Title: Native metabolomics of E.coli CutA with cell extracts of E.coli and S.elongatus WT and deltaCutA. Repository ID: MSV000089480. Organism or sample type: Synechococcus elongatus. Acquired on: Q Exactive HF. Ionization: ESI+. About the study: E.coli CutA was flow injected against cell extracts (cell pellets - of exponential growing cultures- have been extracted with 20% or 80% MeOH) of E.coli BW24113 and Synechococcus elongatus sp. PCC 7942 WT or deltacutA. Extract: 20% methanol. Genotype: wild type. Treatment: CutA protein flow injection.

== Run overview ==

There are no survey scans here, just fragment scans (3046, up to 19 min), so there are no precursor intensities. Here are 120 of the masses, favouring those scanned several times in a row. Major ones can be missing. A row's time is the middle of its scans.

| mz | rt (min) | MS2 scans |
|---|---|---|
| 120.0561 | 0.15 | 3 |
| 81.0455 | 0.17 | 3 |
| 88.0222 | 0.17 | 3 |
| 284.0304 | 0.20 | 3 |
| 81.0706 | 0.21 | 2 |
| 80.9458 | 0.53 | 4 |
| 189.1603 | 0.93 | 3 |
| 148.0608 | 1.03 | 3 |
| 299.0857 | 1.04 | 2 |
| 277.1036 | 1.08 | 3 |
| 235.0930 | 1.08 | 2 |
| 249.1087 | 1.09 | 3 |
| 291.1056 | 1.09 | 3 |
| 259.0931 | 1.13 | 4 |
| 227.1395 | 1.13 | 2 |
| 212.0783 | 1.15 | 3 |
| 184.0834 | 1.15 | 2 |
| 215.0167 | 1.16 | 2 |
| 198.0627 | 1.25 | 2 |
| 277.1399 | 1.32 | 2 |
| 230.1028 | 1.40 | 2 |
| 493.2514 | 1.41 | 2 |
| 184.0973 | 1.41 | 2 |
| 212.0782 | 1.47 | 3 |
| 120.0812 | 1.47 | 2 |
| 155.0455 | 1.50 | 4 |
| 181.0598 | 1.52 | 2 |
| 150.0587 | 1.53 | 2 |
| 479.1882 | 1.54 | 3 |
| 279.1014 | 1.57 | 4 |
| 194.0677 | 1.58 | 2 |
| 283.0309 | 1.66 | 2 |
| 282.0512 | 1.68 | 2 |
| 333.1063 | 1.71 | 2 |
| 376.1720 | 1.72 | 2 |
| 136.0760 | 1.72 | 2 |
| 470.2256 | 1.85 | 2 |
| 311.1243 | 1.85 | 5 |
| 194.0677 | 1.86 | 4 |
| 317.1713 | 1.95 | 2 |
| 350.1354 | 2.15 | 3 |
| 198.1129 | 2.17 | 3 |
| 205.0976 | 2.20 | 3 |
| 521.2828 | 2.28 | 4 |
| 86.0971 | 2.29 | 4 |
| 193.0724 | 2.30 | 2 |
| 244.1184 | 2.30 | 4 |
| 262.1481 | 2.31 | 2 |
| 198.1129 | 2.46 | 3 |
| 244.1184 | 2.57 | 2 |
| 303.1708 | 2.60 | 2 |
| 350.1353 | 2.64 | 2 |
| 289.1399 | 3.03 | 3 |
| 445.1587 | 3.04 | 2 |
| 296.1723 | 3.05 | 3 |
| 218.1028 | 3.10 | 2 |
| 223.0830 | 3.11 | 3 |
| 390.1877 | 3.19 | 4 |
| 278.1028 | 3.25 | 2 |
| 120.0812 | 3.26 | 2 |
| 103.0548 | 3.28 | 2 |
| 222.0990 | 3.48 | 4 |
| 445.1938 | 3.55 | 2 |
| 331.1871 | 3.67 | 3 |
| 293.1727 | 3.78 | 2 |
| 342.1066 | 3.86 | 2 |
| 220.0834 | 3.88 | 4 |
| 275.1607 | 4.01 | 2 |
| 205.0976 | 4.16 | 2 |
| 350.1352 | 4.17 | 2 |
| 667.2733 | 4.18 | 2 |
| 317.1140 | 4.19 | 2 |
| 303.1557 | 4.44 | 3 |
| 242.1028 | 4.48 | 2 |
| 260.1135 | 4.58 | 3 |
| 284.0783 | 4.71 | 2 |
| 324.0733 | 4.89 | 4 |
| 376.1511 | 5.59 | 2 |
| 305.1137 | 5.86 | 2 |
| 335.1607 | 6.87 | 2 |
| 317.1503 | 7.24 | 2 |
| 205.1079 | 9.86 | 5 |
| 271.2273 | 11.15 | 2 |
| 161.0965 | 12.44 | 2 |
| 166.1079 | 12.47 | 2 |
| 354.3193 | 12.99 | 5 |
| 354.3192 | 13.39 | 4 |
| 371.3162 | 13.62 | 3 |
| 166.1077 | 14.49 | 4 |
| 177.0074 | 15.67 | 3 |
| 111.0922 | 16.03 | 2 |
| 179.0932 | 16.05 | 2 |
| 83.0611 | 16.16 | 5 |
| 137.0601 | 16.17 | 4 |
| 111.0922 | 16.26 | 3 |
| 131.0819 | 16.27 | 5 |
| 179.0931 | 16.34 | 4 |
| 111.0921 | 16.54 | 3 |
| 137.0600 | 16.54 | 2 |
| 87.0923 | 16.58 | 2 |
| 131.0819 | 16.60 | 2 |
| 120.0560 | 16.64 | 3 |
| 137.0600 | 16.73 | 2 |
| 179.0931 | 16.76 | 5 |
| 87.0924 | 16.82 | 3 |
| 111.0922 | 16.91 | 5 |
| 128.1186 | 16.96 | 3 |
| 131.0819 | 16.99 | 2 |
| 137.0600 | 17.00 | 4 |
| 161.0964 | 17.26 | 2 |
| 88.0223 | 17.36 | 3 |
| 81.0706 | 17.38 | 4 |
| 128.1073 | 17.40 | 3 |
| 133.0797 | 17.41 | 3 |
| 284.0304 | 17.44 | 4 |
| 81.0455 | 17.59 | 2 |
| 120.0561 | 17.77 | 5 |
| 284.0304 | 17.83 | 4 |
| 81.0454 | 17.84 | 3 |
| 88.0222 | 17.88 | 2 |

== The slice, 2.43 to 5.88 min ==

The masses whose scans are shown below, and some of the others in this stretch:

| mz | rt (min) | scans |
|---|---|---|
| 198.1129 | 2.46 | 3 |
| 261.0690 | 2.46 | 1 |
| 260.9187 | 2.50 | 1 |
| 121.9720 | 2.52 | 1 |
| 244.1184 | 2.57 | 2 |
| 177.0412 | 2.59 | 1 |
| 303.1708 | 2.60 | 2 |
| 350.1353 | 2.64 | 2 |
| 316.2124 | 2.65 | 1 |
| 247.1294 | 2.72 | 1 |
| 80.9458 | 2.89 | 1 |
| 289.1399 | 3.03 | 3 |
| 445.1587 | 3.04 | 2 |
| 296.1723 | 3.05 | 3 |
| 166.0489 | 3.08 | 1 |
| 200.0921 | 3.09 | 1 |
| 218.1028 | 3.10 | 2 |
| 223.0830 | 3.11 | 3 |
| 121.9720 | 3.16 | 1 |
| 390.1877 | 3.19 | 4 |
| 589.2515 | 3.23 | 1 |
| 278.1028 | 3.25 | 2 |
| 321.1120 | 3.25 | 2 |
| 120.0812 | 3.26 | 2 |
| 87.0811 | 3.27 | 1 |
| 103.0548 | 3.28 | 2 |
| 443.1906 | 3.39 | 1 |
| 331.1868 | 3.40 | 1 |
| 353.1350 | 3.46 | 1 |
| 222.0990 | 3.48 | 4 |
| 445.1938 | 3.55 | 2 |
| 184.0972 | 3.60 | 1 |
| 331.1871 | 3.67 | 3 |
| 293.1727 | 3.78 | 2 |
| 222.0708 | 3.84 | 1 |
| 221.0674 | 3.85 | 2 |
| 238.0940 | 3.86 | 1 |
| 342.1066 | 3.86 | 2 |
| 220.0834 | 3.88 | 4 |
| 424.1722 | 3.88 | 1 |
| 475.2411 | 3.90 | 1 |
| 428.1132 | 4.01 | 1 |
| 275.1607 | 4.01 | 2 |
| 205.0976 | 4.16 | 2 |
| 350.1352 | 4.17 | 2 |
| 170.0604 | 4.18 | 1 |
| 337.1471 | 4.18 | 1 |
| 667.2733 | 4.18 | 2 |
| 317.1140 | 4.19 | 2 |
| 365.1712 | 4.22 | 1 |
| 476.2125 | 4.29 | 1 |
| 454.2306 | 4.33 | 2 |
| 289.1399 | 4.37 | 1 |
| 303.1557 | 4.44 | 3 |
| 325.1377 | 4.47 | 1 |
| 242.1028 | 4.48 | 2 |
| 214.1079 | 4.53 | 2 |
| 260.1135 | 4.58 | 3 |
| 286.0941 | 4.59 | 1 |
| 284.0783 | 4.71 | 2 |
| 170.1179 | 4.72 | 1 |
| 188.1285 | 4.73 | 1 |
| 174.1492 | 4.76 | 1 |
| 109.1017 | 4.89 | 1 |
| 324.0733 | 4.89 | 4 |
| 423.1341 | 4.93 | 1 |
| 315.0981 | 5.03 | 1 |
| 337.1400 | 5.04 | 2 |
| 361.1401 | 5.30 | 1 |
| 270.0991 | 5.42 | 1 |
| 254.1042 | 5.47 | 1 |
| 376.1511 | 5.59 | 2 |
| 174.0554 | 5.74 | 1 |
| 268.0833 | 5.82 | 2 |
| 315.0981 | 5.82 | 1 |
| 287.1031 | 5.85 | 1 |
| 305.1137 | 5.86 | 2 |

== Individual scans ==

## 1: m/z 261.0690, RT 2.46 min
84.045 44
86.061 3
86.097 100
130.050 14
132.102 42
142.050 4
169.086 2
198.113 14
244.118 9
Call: Low-mass fragments fit 130.050 C5H8NO3+, 84.045 C4H6NO+. Possible markers: 84.045 (glutamate or glutamine fragment).

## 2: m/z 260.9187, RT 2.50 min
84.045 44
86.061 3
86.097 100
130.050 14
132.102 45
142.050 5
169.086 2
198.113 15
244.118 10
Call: Unknown.

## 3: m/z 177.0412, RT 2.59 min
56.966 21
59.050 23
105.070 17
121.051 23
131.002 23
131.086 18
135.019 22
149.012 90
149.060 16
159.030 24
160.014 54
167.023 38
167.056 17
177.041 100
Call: Mass differences fit NH3 to 160.014, H2O to 159.030.

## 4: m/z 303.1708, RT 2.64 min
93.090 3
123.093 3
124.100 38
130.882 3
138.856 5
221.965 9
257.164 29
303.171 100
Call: Best ion formula, uncertain: C17H23N2O3+. This scan alone may not settle the call.

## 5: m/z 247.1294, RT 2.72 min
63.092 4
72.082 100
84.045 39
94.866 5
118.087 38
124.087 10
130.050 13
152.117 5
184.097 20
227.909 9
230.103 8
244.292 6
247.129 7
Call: [M+H]+ of C10H18N2O5; best candidate, uncertain: gamma-glutamylvaline, CC(C)C(NC(=O)CCC(N)C(=O)O)C(=O)O.
Candidates for C10H18N2O5 [M+H]+, with the chance of each:
  gamma-glutamylvaline, CC(C)C(NC(=O)CCC(N)C(=O)O)C(=O)O 70%
  2-amino-5-[[(1S)-1-carboxybutyl]amino]-5-oxopentanoic acid, CCCC(NC(=O)CCC(N)C(=O)O)C(=O)O 4%
  not listed 26%
Peaks:
  m/z 247.129 C10H19N2O5+ (precursor)
  m/z 230.103 C10H16NO5+
  m/z 184.097 C9H14NO3+
  m/z 130.050 C5H8NO3+
  m/z 118.087 C5H12NO2+
  m/z 84.045 C4H6NO+
  m/z 72.082 C4H10N+

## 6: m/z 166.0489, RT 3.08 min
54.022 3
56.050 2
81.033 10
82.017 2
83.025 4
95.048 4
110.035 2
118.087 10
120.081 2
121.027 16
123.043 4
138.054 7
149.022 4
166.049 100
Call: Mass differences fit NH3 to 149.022, CO to 138.054, HNCO to 123.043, CH3NO to 121.027. Low-mass fragments fit 110.035 C4H4N3O+, 56.050 C3H6N+.

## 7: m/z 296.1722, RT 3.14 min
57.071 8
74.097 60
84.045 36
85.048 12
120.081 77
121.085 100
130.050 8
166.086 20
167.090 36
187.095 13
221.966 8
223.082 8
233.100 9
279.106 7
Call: Low-mass fragments fit 120.081 C8H10N+, 84.045 C4H6NO+, 74.097 C4H12N+, 57.071 C4H9+. Possible markers: 120.081 (phenylalanine immonium), 84.045 (glutamate or glutamine fragment).

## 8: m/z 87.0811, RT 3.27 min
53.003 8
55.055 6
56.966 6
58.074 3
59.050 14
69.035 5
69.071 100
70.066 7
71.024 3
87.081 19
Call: Ion C5H11O+, likely [M+H]+ of C5H10O; structure open.
Candidates for C5H10O [M+H]+, with the chance of each:
  Pentanal, CCCCC=O 37%
  Cyclopentanol, OC1CCCC1 6%
  1-Penten-3-ol, C=CC(O)CC 5%
  Tetrahydropyran, C1CCOCC1 5%
  not listed 47%
Peaks:
  m/z 87.081 C5H11O+ (precursor)
  m/z 69.071 C5H9+
  m/z 59.050 C3H7O+
  m/z 55.055 C4H7+

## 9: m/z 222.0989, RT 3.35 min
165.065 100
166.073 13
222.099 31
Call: [M+H]+ of C9H11N5O2; best candidate, uncertain: Isosepiapterin, CCC(=O)C1=Nc2c([nH]c(N)nc2=O)NC1. Likely class: Pteridines and derivatives.
Candidates, with the chance of each:
  Isosepiapterin, CCC(=O)C1=Nc2c([nH]c(N)nc2=O)NC1 as [M+H]+ 54%
  Dihydrobiopterin, CC(O)C(O)C1=Nc2c([nH]c(N)nc2=O)NC1 as [M+H-H2O]+ 3%
  not listed 43%
Peaks:
  m/z 222.099 C9H12N5O2+ (precursor)
  m/z 166.073 C6H8N5O+
  m/z 165.065 C6H7N5O+•

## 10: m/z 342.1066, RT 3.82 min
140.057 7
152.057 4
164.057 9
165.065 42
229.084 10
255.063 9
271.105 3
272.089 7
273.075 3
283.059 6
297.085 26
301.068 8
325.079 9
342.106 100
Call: Mass differences fit CH3NO to 297.085. Low-mass fragments fit 164.057 C6H6N5O+. Tentative formulas, best first: C13H20N5O2S2+, score 0.46.

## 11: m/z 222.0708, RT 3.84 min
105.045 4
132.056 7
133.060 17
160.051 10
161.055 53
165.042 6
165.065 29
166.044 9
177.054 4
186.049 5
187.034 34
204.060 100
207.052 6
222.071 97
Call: The ion is C9H9N4O3+. The selected precursor is its M+1 isotope peak.

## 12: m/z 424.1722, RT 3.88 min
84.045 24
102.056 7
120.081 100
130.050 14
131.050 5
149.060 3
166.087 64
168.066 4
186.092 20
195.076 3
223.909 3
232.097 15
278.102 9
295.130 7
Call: Ion C19H26N3O8+, likely [M+H]+ of C19H25N3O8; structure open. Likely class: Carboxylic acids and derivatives.
Candidates for C19H25N3O8 [M+H]+, with the chance of each:
  NC(CCC(=O)NC(CCC(=O)NC(Cc1ccccc1)C(=O)O)C(=O)O)C(=O)O (in silico) 17%
  NC(CCC(=O)NC(CCC(=O)O)C(=O)NC(Cc1ccccc1)C(=O)O)C(=O)O (in silico) 3%
  not listed 80%
Peaks:
  m/z 295.130 C14H19N2O5+
  m/z 232.097 C13H14NO3+
  m/z 186.092 C12H12NO+
  m/z 166.087 C9H12NO2+
  m/z 131.050 C9H7O+
  m/z 130.050 C5H8NO3+
  m/z 120.081 C8H10N+
  m/z 102.056 C4H8NO2+
  m/z 84.045 C4H6NO+

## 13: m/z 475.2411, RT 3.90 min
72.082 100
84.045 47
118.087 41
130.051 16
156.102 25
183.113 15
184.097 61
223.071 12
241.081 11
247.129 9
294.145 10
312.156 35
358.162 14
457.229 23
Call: Ion C20H35N4O9+, likely [M+H]+ of C20H34N4O9; structure open. Likely class: Carboxylic acids and derivatives.
Candidates for C20H34N4O9 [M+H]+, with the chance of each:
  CC(C)C(NC(=O)CCC(N)C(=O)NC(CCC(=O)NC(C(=O)O)C(C)C)C(=O)O)C(=O)O (in silico) 15%
  not listed 85%
Peaks:
  m/z 358.162 C15H24N3O7+
  m/z 312.156 C14H22N3O5+
  m/z 223.071 C10H11N2O4+
  m/z 184.097 C9H14NO3+
  m/z 183.113 C9H15N2O2+
  m/z 156.102 C8H14NO2+
  m/z 130.051 C5H8NO3+
  m/z 118.087 C5H12NO2+
  m/z 84.045 C4H6NO+
  m/z 72.082 C4H10N+

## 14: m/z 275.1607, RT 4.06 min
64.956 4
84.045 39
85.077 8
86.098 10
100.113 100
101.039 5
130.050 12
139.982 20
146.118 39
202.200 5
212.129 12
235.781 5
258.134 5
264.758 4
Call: Ion C12H23N2O5+, likely [M+H]+ of C12H22N2O5; structure open.
Candidates for C12H22N2O5 [M+H]+, with the chance of each:
  CCCCCC(NC(=O)CCC(N)C(=O)O)C(=O)O (in silico) 11%
  not listed 89%
Peaks:
  m/z 258.134 C12H20NO5+
  m/z 212.129 C11H18NO3+
  m/z 146.118 C7H16NO2+
  m/z 130.050 C5H8NO3+
  m/z 101.039 C8H5+
  m/z 100.113 C6H14N+
  m/z 86.098 C5H12N+
  m/z 85.077 C4H9N2+
  m/z 84.045 C4H6NO+

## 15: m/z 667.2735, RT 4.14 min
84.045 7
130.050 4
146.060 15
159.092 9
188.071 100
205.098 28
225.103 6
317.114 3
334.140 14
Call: The ion is C32H39N6O10+.
Peaks:
  m/z 334.140 C16H20N3O5+
  m/z 225.103 C14H13N2O+
  m/z 205.098 C11H13N2O2+
  m/z 188.071 C11H10NO2+
  m/z 159.092 C10H11N2+
  m/z 146.060 C9H8NO+
  m/z 130.050 C5H8NO3+
  m/z 84.045 C4H6NO+

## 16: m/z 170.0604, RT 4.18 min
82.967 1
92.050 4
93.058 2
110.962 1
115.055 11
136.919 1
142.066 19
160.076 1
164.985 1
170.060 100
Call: The ion is C11H8NO+.
Peaks:
  m/z 170.060 C11H8NO+ (precursor)
  m/z 142.066 C10H8N+
  m/z 115.055 C9H7+

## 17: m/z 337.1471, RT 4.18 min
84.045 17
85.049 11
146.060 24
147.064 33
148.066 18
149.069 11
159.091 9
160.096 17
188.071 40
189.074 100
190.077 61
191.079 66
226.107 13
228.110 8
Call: Low-mass fragments fit 84.045 C4H6NO+. Possible markers: 84.045 (glutamate or glutamine fragment).

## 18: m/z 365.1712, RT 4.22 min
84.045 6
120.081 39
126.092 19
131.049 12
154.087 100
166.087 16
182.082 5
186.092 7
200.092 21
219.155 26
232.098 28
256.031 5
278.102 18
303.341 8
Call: Ion C18H25N2O6+, likely [M+H]+ of C18H24N2O6; structure open.
Candidates for C18H24N2O6 [M+H]+, with the chance of each:
  CC(C)C(=O)NC(CCC(=O)NC(Cc1ccccc1)C(=O)O)C(=O)O (in silico) 16%
  CCCC(=O)NC(CCC(=O)NC(Cc1ccccc1)C(=O)O)C(=O)O (in silico) 6%
  not listed 78%
Peaks:
  m/z 278.102 C14H16NO5+
  m/z 232.098 C13H14NO3+
  m/z 200.092 C9H14NO4+
  m/z 186.092 C12H12NO+
  m/z 182.082 C9H12NO3+
  m/z 166.087 C9H12NO2+
  m/z 154.087 C8H12NO2+
  m/z 131.049 C9H7O+
  m/z 126.092 C7H12NO+
  m/z 120.081 C8H10N+
  m/z 84.045 C4H6NO+

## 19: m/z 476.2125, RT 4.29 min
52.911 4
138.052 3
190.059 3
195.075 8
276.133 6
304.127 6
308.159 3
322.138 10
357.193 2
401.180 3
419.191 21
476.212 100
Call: Ion C20H31N5NaO7+, likely [M+Na]+ of C20H31N5O7; structure open.
Peaks:
  m/z 476.212 C20H31N5NaO7+ (precursor)
  m/z 419.191 C18H28N4NaO6+
  m/z 401.180 C18H26N4NaO5+
  m/z 308.159 C13H23N3NaO4+
  m/z 304.127 C10H18N5O6+
  m/z 276.133 C12H19N3NaO3+
  m/z 195.075 C7H12N2NaO3+
  m/z 190.059 C7H9N3NaO2+

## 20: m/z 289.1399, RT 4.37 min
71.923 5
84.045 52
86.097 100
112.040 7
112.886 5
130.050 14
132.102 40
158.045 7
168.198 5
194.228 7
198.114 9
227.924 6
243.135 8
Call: Ion C12H21N2O6+, likely [M+H]+ of C12H20N2O6; structure open.
Peaks:
  m/z 243.135 C11H19N2O4+
  m/z 198.114 C10H16NO3+
  m/z 158.045 C6H8NO4+
  m/z 132.102 C6H14NO2+
  m/z 130.050 C5H8NO3+
  m/z 112.040 C5H6NO2+
  m/z 86.097 C5H12N+
  m/z 84.045 C4H6NO+

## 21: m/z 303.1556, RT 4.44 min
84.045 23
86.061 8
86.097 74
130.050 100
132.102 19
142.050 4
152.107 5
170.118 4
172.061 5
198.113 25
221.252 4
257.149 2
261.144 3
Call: Ion C13H23N2O6+, likely [M+H]+ of C13H22N2O6; structure open.
Candidates for C13H22N2O6 [M+H]+, with the chance of each:
  CC(=O)NC(CCC(=O)NC(CC(C)C)C(=O)O)C(=O)O (in silico) 19%
  not listed 81%
Peaks:
  m/z 198.113 C10H16NO3+
  m/z 172.061 C7H10NO4+
  m/z 152.107 C9H14NO+
  m/z 142.050 C6H8NO3+
  m/z 132.102 C6H14NO2+
  m/z 130.050 C5H8NO3+
  m/z 86.097 C5H12N+
  m/z 86.061 C4H8NO+
  m/z 84.045 C4H6NO+

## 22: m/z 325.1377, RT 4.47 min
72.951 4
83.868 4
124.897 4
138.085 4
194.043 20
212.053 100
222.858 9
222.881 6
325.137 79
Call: Appears at about the same time as scan 21, and together they fit one molecule, C13H22N2O6, as [M+H]+ there and [M+Na]+ here. The ion is then C13H22N2NaO6+.
Peaks:
  m/z 325.137 C13H22N2NaO6+ (precursor)
  m/z 212.053 C7H11NNaO5+
  m/z 194.043 C7H9NNaO4+

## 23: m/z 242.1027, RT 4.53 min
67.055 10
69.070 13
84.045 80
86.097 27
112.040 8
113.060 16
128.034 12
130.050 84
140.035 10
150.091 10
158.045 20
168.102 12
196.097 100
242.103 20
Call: The ion is C11H16NO5+. Likely class: Carboxylic acids and derivatives.
Peaks:
  m/z 242.103 C11H16NO5+ (precursor)
  m/z 196.097 C10H14NO3+
  m/z 168.102 C9H14NO2+
  m/z 158.045 C6H8NO4+
  m/z 140.035 C6H6NO3+
  m/z 130.050 C5H8NO3+
  m/z 128.034 C5H6NO3+
  m/z 113.060 C6H9O2+
  m/z 112.040 C5H6NO2+
  m/z 86.097 C5H12N+
  m/z 84.045 C4H6NO+
  m/z 69.070 C5H9+
  m/z 67.055 C5H7+

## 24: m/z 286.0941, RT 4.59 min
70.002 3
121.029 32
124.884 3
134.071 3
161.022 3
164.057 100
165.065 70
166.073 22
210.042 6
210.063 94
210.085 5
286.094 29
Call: Level 4: C13H11N5O3 | [M+H]+.
Peaks:
  m/z 286.094 C13H12N5O3+ (precursor)
  m/z 210.063 C7H8N5O3+
  m/z 166.073 C6H8N5O+
  m/z 165.065 C6H7N5O+•
  m/z 164.057 C6H6N5O+
  m/z 121.029 C7H5O2+

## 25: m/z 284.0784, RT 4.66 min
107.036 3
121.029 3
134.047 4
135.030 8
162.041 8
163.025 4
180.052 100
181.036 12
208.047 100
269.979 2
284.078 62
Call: Ion C13H10N5O3+, likely [M+H]+ of C13H9N5O3; structure open.
Candidates for C13H9N5O3 [M+H]+, with the chance of each:
  Nc1nc(=O)c2nc(C(=O)c3ccc(O)cc3)cnc2[nH]1 (in silico) 15%
  Nc1nc2nc(C(=O)c3ccc(O)cc3)cnc2c(=O)[nH]1 (in silico) 7%
  not listed 78%
Peaks:
  m/z 284.078 C13H10N5O3+ (precursor)
  m/z 208.047 C7H6N5O3+
  m/z 181.036 C6H5N4O3+
  m/z 180.052 C6H6N5O2+
  m/z 162.041 C6H4N5O+
  m/z 135.030 C5H3N4O+
  m/z 134.047 C5H4N5+

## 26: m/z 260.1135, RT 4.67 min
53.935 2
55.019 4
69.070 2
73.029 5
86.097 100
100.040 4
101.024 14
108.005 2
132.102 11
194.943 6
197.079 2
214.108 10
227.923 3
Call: Ion C11H18NO6+, likely [M+H]+ of C11H17NO6; structure open. Likely class: Carboxylic acids and derivatives.
Peaks:
  m/z 214.108 C10H16NO4+
  m/z 132.102 C6H14NO2+
  m/z 101.024 C4H5O3+
  m/z 100.040 C4H6NO2+
  m/z 86.097 C5H12N+
  m/z 73.029 C3H5O2+
  m/z 55.019 C3H3O+

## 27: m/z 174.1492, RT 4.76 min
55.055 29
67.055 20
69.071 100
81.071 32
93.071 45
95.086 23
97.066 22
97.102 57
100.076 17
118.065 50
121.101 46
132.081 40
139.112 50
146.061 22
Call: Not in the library, but it fragments like Allyl hexanoate (C=CCOC(=O)CCCCC) offset by +17.0265 = +H3N. (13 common, 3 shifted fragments) That gives C9H20NO2+. The formula is firmer than the structure.
Peaks:
  m/z 139.112 C9H15O+
  m/z 121.101 C9H13+
  m/z 100.076 C5H10NO+
  m/z 97.102 C7H13+
  m/z 97.066 C6H9O+
  m/z 95.086 C7H11+
  m/z 93.071 C7H9+
  m/z 81.071 C6H9+
  m/z 69.071 C5H9+
  m/z 67.055 C5H7+
  m/z 55.055 C4H7+

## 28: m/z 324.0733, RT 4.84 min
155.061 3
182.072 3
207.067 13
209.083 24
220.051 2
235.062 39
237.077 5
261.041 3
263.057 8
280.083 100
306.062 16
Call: Ion C15H10N5O4+, likely [M+H]+ of C15H9N5O4; structure open.
Peaks:
  m/z 306.062 C15H8N5O3+
  m/z 280.083 C14H10N5O2+
  m/z 237.077 C13H9N4O+
  m/z 235.062 C13H7N4O+
  m/z 209.083 C12H9N4+
  m/z 207.067 C12H7N4+

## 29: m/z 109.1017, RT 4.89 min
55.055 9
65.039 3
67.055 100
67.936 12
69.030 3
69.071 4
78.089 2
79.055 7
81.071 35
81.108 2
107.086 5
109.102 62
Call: The ion is C8H13+.
Peaks:
  m/z 109.102 C8H13+ (precursor)
  m/z 81.071 C6H9+
  m/z 79.055 C6H7+
  m/z 67.055 C5H7+
  m/z 55.055 C4H7+

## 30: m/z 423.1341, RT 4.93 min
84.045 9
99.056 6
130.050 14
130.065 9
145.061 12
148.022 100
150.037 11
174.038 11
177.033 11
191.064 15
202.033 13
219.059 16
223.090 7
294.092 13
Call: Ion C18H23N4O6S+, likely [M+H]+ of C18H22N4O6S; structure open. Likely class: Carboxylic acids and derivatives.
Candidates for C18H22N4O6S [M+H]+, with the chance of each:
  NC(CCC(=O)NC(CSc1c[nH]c2ccccc12)C(=O)NCC(=O)O)C(=O)O (in silico) 17%
  NC(CCC(=O)NC(CSc1cc2ccccc2[nH]1)C(=O)NCC(=O)O)C(=O)O (in silico) 3%
  not listed 80%
Peaks:
  m/z 294.092 C13H16N3O3S+
  m/z 223.090 C11H15N2OS+
  m/z 219.059 C11H11N2OS+
  m/z 202.033 C11H8NOS+
  m/z 191.064 C10H11N2S+
  m/z 174.038 C10H8NS+
  m/z 150.037 C8H8NS+
  m/z 148.022 C8H6NS+
  m/z 145.061 C5H9N2O3+
  m/z 130.065 C9H8N+
  m/z 130.050 C5H8NO3+
  m/z 99.056 C4H7N2O+
  m/z 84.045 C4H6NO+

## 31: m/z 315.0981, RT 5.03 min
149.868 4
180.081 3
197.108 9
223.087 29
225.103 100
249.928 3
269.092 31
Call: Ion C16H15N2O5+, likely [M+H]+ of C16H14N2O5; structure open.
Candidates for C16H14N2O5 [M+H]+, with the chance of each:
  O=C(O)C1Cc2c([nH]c3ccccc23)C2(C(=O)O)CCC(=O)N12 15%
  O=C(O)c1cccc(C(=O)NC(Cc2ccccc2)C(=O)O)n1 4%
  O=C(NC(Cc1ccccc1)C(=O)O)c1ccc(C(=O)O)nc1 (in silico) 3%
  not listed 78%
Peaks:
  m/z 225.103 C14H13N2O+
  m/z 223.087 C14H11N2O+
  m/z 197.108 C13H13N2+

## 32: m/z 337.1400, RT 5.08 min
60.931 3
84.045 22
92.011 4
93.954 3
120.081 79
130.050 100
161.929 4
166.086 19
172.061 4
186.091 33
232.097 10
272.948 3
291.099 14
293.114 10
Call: Ion C16H21N2O6+, likely [M+H]+ of C16H20N2O6; structure open.
Candidates for C16H20N2O6 [M+H]+, with the chance of each:
  CC(=O)NC(CCC(=O)NC(Cc1ccccc1)C(=O)O)C(=O)O (in silico) 19%
  not listed 81%
Peaks:
  m/z 293.114 C14H17N2O5+
  m/z 291.099 C14H15N2O5+
  m/z 232.097 C13H14NO3+
  m/z 186.091 C12H12NO+
  m/z 172.061 C7H10NO4+
  m/z 166.086 C9H12NO2+
  m/z 130.050 C5H8NO3+
  m/z 120.081 C8H10N+
  m/z 84.045 C4H6NO+

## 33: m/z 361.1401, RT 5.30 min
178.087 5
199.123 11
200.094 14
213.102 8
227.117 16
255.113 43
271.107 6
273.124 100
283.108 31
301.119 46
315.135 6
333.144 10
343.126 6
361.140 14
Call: Ion C18H21N2O6+, likely [M+H]+ of C18H20N2O6; structure open.
Candidates for C18H20N2O6 [M+H]+, with the chance of each:
  CC1=C(CCC(=O)O)C(=Cc2[nH]c(C=O)c(C)c2CCC(=O)O)NC1=O (in silico) 9%
  Cc1c(-c2[nH]c(C=O)c(CCC(=O)O)c2C)[nH]c(C=O)c1CCC(=O)O (in silico) 3%
  Cc1c(C=O)[nH]c(-c2[nH]c(C=O)c(C)c2CCC(=O)O)c1CCC(=O)O (in silico) 3%
  not listed 85%
Peaks:
  m/z 361.140 C18H21N2O6+ (precursor)
  m/z 315.135 C17H19N2O4+
  m/z 301.119 C16H17N2O4+
  m/z 283.108 C16H15N2O3+
  m/z 273.124 C15H17N2O3+
  m/z 255.113 C15H15N2O2+
  m/z 200.094 C12H12N2O+•
  m/z 199.123 C13H15N2+
  m/z 178.087 C10H12NO2+

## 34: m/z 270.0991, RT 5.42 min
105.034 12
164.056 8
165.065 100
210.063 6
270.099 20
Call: Not annotated.

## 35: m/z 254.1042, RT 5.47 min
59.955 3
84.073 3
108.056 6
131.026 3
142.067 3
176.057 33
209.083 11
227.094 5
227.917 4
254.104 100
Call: [M+H]+ of C13H11N5O; best candidate, uncertain: 2-amino-6-benzyl-3H-pteridin-4-one, Nc1nc2ncc(Cc3ccccc3)nc2c(=O)[nH]1.
Candidates for C13H11N5O [M+H]+, with the chance of each:
  2-amino-6-benzyl-3H-pteridin-4-one, Nc1nc2ncc(Cc3ccccc3)nc2c(=O)[nH]1 61%
  2-amino-7-benzyl-3H-pteridin-4-one, Nc1nc2nc(Cc3ccccc3)cnc2c(=O)[nH]1 4%
  O=C1NC(c2ccccc2)C2Cn3ncnc3N=C12 4%
  not listed 31%
Peaks:
  m/z 254.104 C13H12N5O+ (precursor)
  m/z 227.094 C12H11N4O+
  m/z 209.083 C12H9N4+
  m/z 176.057 C7H6N5O+
  m/z 142.067 C10H8N+
  m/z 108.056 C5H6N3+

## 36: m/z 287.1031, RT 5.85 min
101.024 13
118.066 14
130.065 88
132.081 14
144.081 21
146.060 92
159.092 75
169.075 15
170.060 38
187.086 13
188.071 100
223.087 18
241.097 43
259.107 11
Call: [M+H-H2O]+ of C15H16N2O5, probably 2-(3-carboxypropanoylamino)-3-indol-3-ylpropanoic acid, O=C(O)CCC(=O)NC(Cc1c[nH]c2ccccc12)C(=O)O.
Candidates for C15H16N2O5 [M+H-H2O]+, with the chance of each:
  2-(3-carboxypropanoylamino)-3-indol-3-ylpropanoic acid, O=C(O)CCC(=O)NC(Cc1c[nH]c2ccccc12)C(=O)O 83%
  not listed 17%
Peaks:
  m/z 241.097 C14H13N2O2+
  m/z 223.087 C14H11N2O+
  m/z 188.071 C11H10NO2+ (piece *C(Cc1c[nH]c2ccccc12)C(=O)O)
  m/z 170.060 C11H8NO+
  m/z 159.092 C10H11N2+ tryptophan immonium
  m/z 146.060 C9H8NO+
  m/z 144.081 C10H10N+
  m/z 132.081 C9H10N+ (piece *Cc1c[nH]c2ccccc12)
  m/z 130.065 C9H8N+ indolylmethyl (quinolinium)
  m/z 118.066 C8H8N+ (piece *c1c[nH]c2ccccc12)
  m/z 101.024 C4H5O3+ (piece *C(=O)CCC(=O)O)

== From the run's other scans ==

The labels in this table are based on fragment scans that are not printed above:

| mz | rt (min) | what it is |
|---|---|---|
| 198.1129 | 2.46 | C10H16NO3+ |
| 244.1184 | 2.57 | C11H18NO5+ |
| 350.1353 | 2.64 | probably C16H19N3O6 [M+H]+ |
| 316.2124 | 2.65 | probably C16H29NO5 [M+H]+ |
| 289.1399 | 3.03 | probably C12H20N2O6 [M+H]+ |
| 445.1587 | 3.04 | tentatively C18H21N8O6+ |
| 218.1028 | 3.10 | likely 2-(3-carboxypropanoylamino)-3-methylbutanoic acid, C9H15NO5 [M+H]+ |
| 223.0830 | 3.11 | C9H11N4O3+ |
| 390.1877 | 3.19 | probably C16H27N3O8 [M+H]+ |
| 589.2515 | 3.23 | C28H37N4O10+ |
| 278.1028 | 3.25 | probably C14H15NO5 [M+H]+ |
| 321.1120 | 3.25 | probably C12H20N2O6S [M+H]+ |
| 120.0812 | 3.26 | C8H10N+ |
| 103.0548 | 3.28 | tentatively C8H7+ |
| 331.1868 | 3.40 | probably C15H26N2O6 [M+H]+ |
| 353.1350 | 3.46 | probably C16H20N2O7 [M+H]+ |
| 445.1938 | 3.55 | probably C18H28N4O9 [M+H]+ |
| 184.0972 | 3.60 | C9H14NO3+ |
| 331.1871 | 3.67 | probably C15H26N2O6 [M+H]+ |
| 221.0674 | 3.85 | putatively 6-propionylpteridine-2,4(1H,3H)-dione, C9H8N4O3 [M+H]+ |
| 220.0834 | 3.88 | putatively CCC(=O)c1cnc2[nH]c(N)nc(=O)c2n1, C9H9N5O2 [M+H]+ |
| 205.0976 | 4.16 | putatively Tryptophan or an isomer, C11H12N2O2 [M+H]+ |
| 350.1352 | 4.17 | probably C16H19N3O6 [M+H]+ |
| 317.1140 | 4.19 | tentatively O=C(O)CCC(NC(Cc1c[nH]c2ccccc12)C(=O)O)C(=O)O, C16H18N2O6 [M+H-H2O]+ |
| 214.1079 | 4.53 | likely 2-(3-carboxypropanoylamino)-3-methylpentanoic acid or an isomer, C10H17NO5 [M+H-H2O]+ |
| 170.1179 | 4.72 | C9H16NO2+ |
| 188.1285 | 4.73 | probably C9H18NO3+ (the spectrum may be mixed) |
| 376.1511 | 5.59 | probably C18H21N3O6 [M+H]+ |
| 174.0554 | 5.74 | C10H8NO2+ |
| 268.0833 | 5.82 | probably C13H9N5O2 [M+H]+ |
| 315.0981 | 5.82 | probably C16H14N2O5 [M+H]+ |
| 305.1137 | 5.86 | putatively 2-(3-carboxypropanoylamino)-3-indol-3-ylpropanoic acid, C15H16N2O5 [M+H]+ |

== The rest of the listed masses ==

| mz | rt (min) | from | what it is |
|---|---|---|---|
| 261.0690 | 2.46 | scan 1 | unlabelled |
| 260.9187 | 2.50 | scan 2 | unlabelled |
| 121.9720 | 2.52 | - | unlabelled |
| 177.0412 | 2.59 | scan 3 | unlabelled |
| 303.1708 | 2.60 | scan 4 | tentatively C17H23N2O3+ |
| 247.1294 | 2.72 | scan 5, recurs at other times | tentatively gamma-glutamylvaline, C10H18N2O5 [M+H]+ (perhaps background, or a peak's tail) |
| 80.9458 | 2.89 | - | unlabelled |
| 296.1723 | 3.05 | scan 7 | unlabelled |
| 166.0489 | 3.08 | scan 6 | unlabelled |
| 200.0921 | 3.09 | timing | probably [M+H-H2O]+ of the molecule that gives 218.1028 (C9H15NO5) |
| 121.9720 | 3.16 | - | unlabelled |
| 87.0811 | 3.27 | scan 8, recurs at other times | probably C5H10O [M+H]+ (perhaps background, or a peak's tail) |
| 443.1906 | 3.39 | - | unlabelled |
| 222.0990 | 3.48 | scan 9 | tentatively Isosepiapterin, C9H11N5O2 [M+H]+ |
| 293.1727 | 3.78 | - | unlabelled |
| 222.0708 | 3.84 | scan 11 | perhaps an isotope peak of C9H9N4O3+ |
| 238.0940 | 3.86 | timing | probably [M+NH4]+ of the molecule that gives 221.0674 (putatively 6-propionylpteridine-2,4(1H,3H)-dione) |
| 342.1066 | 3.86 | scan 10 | unlabelled |
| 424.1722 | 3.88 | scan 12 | probably C19H25N3O8 [M+H]+ |
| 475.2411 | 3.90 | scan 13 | probably C20H34N4O9 [M+H]+ |
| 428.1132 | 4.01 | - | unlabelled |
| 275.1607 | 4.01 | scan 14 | probably C12H22N2O5 [M+H]+ |
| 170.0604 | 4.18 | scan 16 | C11H8NO+ |
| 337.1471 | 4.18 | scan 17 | unlabelled |
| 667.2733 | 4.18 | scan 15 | C32H39N6O10+ |
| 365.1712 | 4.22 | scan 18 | probably C18H24N2O6 [M+H]+ |
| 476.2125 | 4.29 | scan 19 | probably C20H31N5O7 [M+Na]+ |
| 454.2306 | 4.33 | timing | probably [M+H]+ of the molecule that gives 476.2125 (C20H31N5O7) |
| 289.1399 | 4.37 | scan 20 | probably C12H20N2O6 [M+H]+ |
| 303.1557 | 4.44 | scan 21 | probably C13H22N2O6 [M+H]+ |
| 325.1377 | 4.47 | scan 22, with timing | probably [M+Na]+ of the molecule that gives 303.1557 (C13H22N2O6) |
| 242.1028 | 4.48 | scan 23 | C11H16NO5+ |
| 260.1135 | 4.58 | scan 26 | probably C11H17NO6 [M+H]+ |
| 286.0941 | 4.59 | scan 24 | probably C13H11N5O3 [M+H]+ |
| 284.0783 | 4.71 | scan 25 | probably C13H9N5O3 [M+H]+ |
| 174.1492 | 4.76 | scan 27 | C9H20NO2+ |
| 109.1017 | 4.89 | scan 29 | C8H13+ |
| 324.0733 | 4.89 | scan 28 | probably C15H9N5O4 [M+H]+ |
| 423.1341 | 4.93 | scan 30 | probably C18H22N4O6S [M+H]+ |
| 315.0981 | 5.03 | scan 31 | probably C16H14N2O5 [M+H]+ |
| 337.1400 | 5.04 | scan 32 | probably C16H20N2O6 [M+H]+ |
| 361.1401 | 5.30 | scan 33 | probably C18H20N2O6 [M+H]+ |
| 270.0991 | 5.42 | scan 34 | unlabelled |
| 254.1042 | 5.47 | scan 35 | tentatively 2-amino-6-benzyl-3H-pteridin-4-one, C13H11N5O [M+H]+ |
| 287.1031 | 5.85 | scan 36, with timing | probably [M+H-H2O]+ of the molecule that gives 305.1137 (C15H16N2O5) |

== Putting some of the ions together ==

- At 3.10 min, 2 masses probably come from one molecule, likely 2-(3-carboxypropanoylamino)-3-methylbutanoic acid (C9H15NO5): 218.1028 [M+H]+ and 200.0921 [M+H-H2O]+.
- At 3.85 min, 2 masses probably come from one molecule, putatively 6-propionylpteridine-2,4(1H,3H)-dione (C9H8N4O3): 221.0674 [M+H]+ and 238.0940 [M+NH4]+.
- At 4.29 min, 2 masses probably come from one molecule, C20H31N5O7: 476.2125 [M+Na]+ and 454.2306 [M+H]+.
- At 4.44 min, 2 masses probably come from one molecule, C13H22N2O6: 303.1557 [M+H]+ and 325.1377 [M+Na]+.
- At 5.86 min, 2 masses probably come from one molecule, putatively 2-(3-carboxypropanoylamino)-3-indol-3-ylpropanoic acid (C15H16N2O5): 305.1137 [M+H]+ and 287.1031 [M+H-H2O]+.